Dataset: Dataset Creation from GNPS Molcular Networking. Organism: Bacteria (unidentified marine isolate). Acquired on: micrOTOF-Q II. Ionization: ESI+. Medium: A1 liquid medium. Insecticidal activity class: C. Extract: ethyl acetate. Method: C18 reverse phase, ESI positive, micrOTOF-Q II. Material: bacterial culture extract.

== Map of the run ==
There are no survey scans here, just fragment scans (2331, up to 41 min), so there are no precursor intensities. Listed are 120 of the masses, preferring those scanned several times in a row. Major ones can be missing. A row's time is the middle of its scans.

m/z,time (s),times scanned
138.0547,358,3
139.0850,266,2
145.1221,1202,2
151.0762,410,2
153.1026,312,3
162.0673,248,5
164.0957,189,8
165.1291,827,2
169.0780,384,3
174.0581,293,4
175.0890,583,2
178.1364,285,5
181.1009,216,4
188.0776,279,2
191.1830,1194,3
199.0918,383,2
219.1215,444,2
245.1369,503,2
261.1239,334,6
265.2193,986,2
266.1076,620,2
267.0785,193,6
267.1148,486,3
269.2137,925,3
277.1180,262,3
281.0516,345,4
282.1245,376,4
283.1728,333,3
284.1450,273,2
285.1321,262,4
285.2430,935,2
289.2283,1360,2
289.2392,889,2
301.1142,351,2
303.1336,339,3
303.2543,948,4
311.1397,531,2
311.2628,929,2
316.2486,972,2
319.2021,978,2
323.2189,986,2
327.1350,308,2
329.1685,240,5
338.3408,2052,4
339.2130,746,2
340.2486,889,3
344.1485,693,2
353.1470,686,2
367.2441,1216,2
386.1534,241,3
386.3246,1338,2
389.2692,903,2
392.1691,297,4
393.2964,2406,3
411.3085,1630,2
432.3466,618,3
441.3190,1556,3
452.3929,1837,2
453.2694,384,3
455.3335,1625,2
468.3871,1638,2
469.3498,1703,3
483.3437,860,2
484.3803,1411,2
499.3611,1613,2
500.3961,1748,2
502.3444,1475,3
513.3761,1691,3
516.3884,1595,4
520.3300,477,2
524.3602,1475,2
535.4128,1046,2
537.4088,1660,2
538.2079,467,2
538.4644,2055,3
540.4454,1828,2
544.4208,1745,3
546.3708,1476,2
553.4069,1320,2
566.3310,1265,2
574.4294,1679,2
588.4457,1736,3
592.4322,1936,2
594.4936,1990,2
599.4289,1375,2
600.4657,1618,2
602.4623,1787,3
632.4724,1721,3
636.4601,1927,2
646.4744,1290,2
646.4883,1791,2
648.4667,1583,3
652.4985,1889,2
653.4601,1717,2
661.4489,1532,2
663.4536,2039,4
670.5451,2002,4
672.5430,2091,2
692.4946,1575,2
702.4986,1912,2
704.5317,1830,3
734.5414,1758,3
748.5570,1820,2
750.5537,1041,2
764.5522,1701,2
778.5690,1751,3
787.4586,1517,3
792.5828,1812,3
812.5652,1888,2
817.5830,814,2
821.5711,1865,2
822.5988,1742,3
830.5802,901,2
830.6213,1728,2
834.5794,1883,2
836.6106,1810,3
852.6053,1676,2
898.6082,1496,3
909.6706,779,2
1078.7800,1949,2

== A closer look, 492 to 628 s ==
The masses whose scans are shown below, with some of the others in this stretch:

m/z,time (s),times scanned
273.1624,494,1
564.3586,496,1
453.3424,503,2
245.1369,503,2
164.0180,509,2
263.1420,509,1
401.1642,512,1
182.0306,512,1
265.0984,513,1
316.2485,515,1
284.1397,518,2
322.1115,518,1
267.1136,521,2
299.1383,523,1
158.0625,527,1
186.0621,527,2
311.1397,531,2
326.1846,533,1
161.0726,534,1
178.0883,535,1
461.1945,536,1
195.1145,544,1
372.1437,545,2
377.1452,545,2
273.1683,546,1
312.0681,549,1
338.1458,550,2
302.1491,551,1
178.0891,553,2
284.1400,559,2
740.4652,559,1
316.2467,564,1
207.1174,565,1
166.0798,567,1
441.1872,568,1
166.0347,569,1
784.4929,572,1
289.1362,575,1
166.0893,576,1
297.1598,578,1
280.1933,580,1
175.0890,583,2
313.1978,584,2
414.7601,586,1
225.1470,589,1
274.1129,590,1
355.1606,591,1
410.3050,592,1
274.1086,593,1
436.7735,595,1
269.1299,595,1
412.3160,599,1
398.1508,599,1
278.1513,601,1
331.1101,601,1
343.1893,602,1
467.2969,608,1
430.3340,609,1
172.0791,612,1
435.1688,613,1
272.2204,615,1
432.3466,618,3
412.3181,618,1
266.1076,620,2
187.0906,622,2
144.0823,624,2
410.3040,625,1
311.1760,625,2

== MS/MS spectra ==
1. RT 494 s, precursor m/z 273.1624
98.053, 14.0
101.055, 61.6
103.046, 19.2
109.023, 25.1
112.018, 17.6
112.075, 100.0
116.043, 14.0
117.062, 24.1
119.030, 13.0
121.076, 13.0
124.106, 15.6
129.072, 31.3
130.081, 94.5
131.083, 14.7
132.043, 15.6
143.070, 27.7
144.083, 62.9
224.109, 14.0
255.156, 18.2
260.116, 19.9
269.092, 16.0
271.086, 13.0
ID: Formula candidates: C13H25N2O2S+, score 0.19. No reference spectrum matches.

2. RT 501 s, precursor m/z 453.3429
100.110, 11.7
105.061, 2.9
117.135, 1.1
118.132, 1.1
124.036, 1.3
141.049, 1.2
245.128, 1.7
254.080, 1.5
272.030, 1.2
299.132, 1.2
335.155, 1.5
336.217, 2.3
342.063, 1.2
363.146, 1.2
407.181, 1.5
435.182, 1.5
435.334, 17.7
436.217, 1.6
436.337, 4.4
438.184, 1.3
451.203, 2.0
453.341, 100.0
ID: Low-mass fragments fit 118.132 C5H16N3+, 100.110 C6H14N+. Formula candidates: C24H45N4O4+, score 0.27. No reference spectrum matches.

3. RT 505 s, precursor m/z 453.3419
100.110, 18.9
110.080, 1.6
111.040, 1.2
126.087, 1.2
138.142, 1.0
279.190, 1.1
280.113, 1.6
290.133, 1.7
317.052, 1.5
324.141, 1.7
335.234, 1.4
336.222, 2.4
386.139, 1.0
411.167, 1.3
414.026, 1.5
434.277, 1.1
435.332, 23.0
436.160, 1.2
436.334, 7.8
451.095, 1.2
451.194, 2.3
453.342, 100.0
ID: Precursor loses H2O to 435.332. Low-mass fragments fit 100.110 C6H14N+. Formula candidates: C24H45N4O4+, score 0.17. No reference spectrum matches.

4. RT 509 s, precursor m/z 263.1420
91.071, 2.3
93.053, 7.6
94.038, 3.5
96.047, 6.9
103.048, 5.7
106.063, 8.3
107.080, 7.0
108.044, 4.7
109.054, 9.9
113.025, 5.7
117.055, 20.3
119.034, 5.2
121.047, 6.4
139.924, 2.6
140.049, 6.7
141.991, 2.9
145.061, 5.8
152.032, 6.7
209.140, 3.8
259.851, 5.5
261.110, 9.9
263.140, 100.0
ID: Low-mass fragments fit 107.080 C3H11N2O2+, 103.048 C3H7N2O2+, 93.053 C3H9O3+. No confident formula. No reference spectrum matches.

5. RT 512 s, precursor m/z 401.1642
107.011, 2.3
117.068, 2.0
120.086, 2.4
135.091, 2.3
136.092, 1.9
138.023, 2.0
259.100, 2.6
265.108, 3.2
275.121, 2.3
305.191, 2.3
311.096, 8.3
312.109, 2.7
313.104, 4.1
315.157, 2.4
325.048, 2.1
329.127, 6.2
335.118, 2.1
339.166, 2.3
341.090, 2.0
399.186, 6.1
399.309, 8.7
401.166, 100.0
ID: No confident formula. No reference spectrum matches.

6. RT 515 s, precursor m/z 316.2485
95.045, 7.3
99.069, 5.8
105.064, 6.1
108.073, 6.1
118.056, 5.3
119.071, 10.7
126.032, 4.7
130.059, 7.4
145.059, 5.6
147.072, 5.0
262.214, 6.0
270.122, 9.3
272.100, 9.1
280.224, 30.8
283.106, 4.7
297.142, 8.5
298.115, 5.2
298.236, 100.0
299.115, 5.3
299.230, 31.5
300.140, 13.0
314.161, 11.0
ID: The ion is C17H34NO4+.
Annotated peaks:
119.071: C5H11O3+
262.214: C17H28NO+ (loss of 3 H2O)
280.224: C17H30NO2+ (loss of 2 H2O)
298.236: C17H32NO3+ (loss of H2O)

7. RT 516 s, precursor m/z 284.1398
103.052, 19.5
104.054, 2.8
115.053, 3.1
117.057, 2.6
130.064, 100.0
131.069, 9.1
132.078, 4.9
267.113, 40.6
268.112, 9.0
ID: Tentatively cyclo(L-Trp-L-Pro), O=C1NC(Cc2c[nH]c3ccccc23)C(=O)N2CCCC12 or a related isomer (C16H17N3O2, [M+H]+).
Annotated peaks:
103.052: C8H7+
130.064: C9H8N+
267.113: C16H15N2O2+ (loss of NH3)
Chance of each structure for C16H17N3O2 [M+H]+:
cyclo(L-Trp-L-Pro), O=C1NC(Cc2c[nH]c3ccccc23)C(=O)N2CCCC12: 0.40
something else: 0.60

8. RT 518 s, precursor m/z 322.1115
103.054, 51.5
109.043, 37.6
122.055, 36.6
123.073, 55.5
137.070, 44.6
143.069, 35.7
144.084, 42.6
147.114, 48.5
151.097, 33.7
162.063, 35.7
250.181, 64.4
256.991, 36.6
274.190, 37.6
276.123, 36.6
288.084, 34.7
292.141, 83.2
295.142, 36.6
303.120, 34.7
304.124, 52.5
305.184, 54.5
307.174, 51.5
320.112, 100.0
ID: No confident formula. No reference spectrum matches.

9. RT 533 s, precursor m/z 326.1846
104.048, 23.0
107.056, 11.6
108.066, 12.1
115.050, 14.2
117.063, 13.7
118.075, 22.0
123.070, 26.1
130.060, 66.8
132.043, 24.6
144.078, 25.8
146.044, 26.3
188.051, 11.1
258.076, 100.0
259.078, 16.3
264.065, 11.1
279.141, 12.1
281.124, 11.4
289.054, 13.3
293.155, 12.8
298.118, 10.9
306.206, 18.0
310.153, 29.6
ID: Precursor loses C2H7N to 281.124. No confident formula. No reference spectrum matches.

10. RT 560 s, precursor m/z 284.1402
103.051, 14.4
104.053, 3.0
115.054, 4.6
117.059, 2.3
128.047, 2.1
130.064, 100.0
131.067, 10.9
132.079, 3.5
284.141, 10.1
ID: Tentatively cyclo(L-Trp-L-Pro), O=C1NC(Cc2c[nH]c3ccccc23)C(=O)N2CCCC12 or a related isomer (C16H17N3O2, [M+H]+).
Annotated peaks:
103.051: C3H7N2O2+
115.054: C9H7+
130.064: C9H8N+
284.141: precursor
Chance of each structure for C16H17N3O2 [M+H]+:
cyclo(L-Trp-L-Pro), O=C1NC(Cc2c[nH]c3ccccc23)C(=O)N2CCCC12: 0.40
something else: 0.60

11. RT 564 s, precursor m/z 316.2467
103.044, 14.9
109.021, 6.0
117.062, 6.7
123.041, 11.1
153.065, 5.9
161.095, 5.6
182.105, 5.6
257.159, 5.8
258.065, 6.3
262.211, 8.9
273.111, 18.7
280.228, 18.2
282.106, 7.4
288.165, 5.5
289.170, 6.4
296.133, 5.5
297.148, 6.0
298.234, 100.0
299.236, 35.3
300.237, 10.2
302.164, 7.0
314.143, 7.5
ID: Tentative composition C17H34NO4+.
Annotated peaks:
161.095: C11H13O+
280.228: C17H30NO2+ (loss of 2 H2O)
298.234: C17H32NO3+ (loss of H2O)

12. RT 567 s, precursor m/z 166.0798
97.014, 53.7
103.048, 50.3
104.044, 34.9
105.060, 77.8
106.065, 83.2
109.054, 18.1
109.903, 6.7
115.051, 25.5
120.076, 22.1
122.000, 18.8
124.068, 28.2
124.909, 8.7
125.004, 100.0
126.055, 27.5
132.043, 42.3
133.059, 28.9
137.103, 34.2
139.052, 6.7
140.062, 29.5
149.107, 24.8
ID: Precursor loses C2H2O to 124.068. Low-mass fragments fit 103.048 C3H7N2O2+. No confident formula. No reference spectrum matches.

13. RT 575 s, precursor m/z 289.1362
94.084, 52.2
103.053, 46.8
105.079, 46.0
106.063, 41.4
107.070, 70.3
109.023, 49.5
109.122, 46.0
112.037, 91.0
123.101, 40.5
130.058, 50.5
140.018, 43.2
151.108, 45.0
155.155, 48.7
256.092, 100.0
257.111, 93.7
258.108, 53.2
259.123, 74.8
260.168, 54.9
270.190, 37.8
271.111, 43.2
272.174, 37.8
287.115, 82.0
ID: Precursor loses CH2O to 259.123, CH4O to 257.111. Low-mass fragments fit 155.155 C9H19N2+. No confident formula. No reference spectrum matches.

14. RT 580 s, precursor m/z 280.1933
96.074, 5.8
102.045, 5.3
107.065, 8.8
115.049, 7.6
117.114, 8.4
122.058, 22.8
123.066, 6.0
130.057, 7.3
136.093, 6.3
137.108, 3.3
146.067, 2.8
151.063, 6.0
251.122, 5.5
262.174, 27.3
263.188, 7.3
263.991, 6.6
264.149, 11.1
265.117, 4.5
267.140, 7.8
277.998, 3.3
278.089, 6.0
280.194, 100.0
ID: Low-mass fragments fit 117.114 C4H13N4+. No confident formula. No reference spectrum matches.

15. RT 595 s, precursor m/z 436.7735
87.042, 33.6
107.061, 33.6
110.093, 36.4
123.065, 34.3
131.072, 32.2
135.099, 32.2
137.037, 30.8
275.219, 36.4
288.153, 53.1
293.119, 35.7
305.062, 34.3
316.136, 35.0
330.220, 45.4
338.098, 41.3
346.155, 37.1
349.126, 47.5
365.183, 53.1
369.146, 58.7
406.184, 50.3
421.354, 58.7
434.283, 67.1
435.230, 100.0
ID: Low-mass fragments fit 135.099 C6H15O3+, 87.042 C4H7O2+. No confident formula. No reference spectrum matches.

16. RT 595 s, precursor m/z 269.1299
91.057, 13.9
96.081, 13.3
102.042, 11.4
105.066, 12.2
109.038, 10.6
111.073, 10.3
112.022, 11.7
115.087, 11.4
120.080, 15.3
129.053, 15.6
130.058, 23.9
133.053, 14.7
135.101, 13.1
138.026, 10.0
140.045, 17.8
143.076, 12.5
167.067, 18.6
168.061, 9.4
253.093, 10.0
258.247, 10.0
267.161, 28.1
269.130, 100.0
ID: Low-mass fragments fit 115.087 C5H11N2O+, 96.081 C6H10N+. No confident formula. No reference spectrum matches.

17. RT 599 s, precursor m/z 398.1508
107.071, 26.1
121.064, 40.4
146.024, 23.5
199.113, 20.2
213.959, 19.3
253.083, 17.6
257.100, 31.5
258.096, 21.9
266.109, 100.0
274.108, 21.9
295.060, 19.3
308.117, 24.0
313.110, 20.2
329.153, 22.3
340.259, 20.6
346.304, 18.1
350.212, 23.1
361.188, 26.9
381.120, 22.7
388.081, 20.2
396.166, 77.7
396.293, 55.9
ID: Precursor loses NH3 to 381.120, C5H8O4 to 266.109. No confident formula. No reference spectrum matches.

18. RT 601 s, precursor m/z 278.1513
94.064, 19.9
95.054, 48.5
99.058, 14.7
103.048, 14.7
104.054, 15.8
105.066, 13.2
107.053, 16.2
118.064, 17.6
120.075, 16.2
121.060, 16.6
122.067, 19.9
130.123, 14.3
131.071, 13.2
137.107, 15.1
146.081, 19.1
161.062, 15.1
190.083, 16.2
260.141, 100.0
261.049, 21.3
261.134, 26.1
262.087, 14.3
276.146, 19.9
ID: Precursor loses H2O to 260.141. Low-mass fragments fit 103.048 C3H7N2O2+. No confident formula. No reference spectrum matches.

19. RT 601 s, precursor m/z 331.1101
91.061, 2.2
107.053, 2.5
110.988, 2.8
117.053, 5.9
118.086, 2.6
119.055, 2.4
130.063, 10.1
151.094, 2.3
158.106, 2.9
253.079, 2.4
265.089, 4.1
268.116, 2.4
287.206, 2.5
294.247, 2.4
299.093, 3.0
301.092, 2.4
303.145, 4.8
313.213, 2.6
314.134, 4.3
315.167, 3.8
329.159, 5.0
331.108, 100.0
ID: Low-mass fragments fit 118.086 C5H12NO2+, 117.053 C5H9O3+. No confident formula. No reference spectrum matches.

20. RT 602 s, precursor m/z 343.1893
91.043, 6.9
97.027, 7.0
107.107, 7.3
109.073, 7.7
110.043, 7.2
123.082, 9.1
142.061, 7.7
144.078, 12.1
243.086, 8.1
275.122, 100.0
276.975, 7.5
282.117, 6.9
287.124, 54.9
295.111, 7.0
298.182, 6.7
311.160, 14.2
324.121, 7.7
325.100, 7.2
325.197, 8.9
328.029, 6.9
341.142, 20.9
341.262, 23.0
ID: Precursor loses CH4O to 311.160, C4H8 to 287.124. No confident formula. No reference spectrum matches.

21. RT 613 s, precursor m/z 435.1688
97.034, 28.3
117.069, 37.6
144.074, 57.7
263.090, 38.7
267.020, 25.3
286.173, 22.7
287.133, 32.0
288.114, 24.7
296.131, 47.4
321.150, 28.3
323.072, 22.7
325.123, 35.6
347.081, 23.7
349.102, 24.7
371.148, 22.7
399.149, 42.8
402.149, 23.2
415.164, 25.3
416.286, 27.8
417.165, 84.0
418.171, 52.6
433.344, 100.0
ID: Precursor loses 2 H2O to 399.149, CH2O2 + H2O to 371.148. No confident formula. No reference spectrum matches.

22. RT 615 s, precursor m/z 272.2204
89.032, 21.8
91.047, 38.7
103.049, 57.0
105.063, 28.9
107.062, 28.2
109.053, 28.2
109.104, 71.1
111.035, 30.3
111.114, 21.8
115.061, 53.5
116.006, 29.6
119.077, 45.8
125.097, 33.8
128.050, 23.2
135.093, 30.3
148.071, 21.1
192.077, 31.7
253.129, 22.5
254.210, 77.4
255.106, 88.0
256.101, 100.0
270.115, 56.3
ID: Precursor loses H2O to 254.210. Low-mass fragments fit 111.114 C8H15+. No confident formula. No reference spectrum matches.

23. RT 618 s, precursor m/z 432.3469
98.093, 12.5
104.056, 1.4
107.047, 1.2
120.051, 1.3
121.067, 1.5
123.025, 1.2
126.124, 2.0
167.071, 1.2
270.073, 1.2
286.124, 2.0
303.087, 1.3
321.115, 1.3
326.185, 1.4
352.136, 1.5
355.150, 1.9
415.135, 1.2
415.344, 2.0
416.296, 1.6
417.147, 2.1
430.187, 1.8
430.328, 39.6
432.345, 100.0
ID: Tentative composition C27H46NO3+. A better scan would help confirm this.

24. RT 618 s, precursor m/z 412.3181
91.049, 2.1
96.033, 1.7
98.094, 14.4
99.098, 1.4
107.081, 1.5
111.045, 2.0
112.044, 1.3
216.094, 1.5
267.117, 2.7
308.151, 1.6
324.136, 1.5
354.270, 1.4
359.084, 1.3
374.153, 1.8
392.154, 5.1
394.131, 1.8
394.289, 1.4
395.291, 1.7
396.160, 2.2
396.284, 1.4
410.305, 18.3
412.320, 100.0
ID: The ion is C27H42NO2+. A better scan would help confirm this.

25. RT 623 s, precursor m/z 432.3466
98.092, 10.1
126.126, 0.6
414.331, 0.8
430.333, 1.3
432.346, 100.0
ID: Tentative composition C27H46NO3+.

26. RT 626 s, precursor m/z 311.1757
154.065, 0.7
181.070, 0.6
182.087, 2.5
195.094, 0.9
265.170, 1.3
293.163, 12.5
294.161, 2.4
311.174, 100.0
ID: C19H23N2O2+; most likely C19H22N2O2 as [M+H]+. No structure assigned.
Annotated peaks:
154.065: C11H8N+
265.170: C18H21N2+ (loss of CH2O2)
293.163: C19H21N2O+ (loss of H2O)
311.174: precursor
Chance of each structure for C19H22N2O2 [M+H]+:
O=C(O)CCCCCCCc1nccc2c1[nH]c1ccccc12 (in silico): 0.17
9-cyclopenta[f]indazol-3-ylnonanoic acid, O=C(O)CCCCCCCCC1=NN=c2cc3c(cc21)=CC=C3: 0.12
something else: 0.71

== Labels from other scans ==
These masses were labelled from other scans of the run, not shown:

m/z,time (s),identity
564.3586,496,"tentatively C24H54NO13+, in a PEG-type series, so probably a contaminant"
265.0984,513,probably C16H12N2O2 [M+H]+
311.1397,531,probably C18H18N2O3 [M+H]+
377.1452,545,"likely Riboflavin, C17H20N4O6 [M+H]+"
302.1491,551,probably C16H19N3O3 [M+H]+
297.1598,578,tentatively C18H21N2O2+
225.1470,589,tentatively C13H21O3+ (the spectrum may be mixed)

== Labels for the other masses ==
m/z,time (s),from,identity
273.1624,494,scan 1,unlabelled
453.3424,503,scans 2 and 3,unlabelled
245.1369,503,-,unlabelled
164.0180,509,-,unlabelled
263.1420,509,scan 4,unlabelled
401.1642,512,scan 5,unlabelled
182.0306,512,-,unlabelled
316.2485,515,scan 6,C17H34NO4+
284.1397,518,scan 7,"tentatively cyclo(L-Trp-L-Pro) or an isomer, C16H17N3O2 [M+H]+"
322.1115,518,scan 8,unlabelled
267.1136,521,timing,probably [M+H-NH3]+ of the molecule that gives 284.1397 (tentatively cyclo(L-Trp-L-Pro) or an isomer)
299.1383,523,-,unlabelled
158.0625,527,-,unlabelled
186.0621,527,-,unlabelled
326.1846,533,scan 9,unlabelled
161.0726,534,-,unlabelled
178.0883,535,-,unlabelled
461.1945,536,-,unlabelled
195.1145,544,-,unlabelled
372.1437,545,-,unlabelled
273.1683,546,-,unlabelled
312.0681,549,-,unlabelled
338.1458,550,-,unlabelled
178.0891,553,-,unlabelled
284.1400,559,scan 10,"tentatively cyclo(L-Trp-L-Pro) or an isomer, C16H17N3O2 [M+H]+"
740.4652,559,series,"probably an ethoxylated polymer, in a series 44.026 Da apart in neutral mass"
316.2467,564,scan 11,tentatively C17H34NO4+
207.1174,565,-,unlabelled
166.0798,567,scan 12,unlabelled
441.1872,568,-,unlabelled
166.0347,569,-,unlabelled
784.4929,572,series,"probably an ethoxylated polymer, in a series 44.026 Da apart in neutral mass"
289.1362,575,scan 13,unlabelled
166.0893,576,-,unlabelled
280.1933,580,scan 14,unlabelled
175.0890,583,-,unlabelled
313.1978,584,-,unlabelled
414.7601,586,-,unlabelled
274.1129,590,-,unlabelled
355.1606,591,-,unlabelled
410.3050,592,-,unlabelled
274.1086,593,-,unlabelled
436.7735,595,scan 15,unlabelled
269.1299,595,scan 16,unlabelled
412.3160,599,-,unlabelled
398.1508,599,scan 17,unlabelled
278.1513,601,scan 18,unlabelled
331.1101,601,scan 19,unlabelled
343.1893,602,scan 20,unlabelled
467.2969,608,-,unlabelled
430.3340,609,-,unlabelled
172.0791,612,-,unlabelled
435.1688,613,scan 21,unlabelled
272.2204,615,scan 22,unlabelled
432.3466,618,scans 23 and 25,tentatively C27H46NO3+
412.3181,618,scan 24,probably C27H42NO2+
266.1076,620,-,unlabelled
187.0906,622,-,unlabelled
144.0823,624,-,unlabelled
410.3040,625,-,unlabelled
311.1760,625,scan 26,probably C19H22N2O2 [M+H]+

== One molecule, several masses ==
- At 518 s, 2 masses probably come from one molecule, tentatively cyclo(L-Trp-L-Pro) or an isomer (C16H17N3O2): 284.1397 [M+H]+ and 267.1136 [M+H-NH3]+.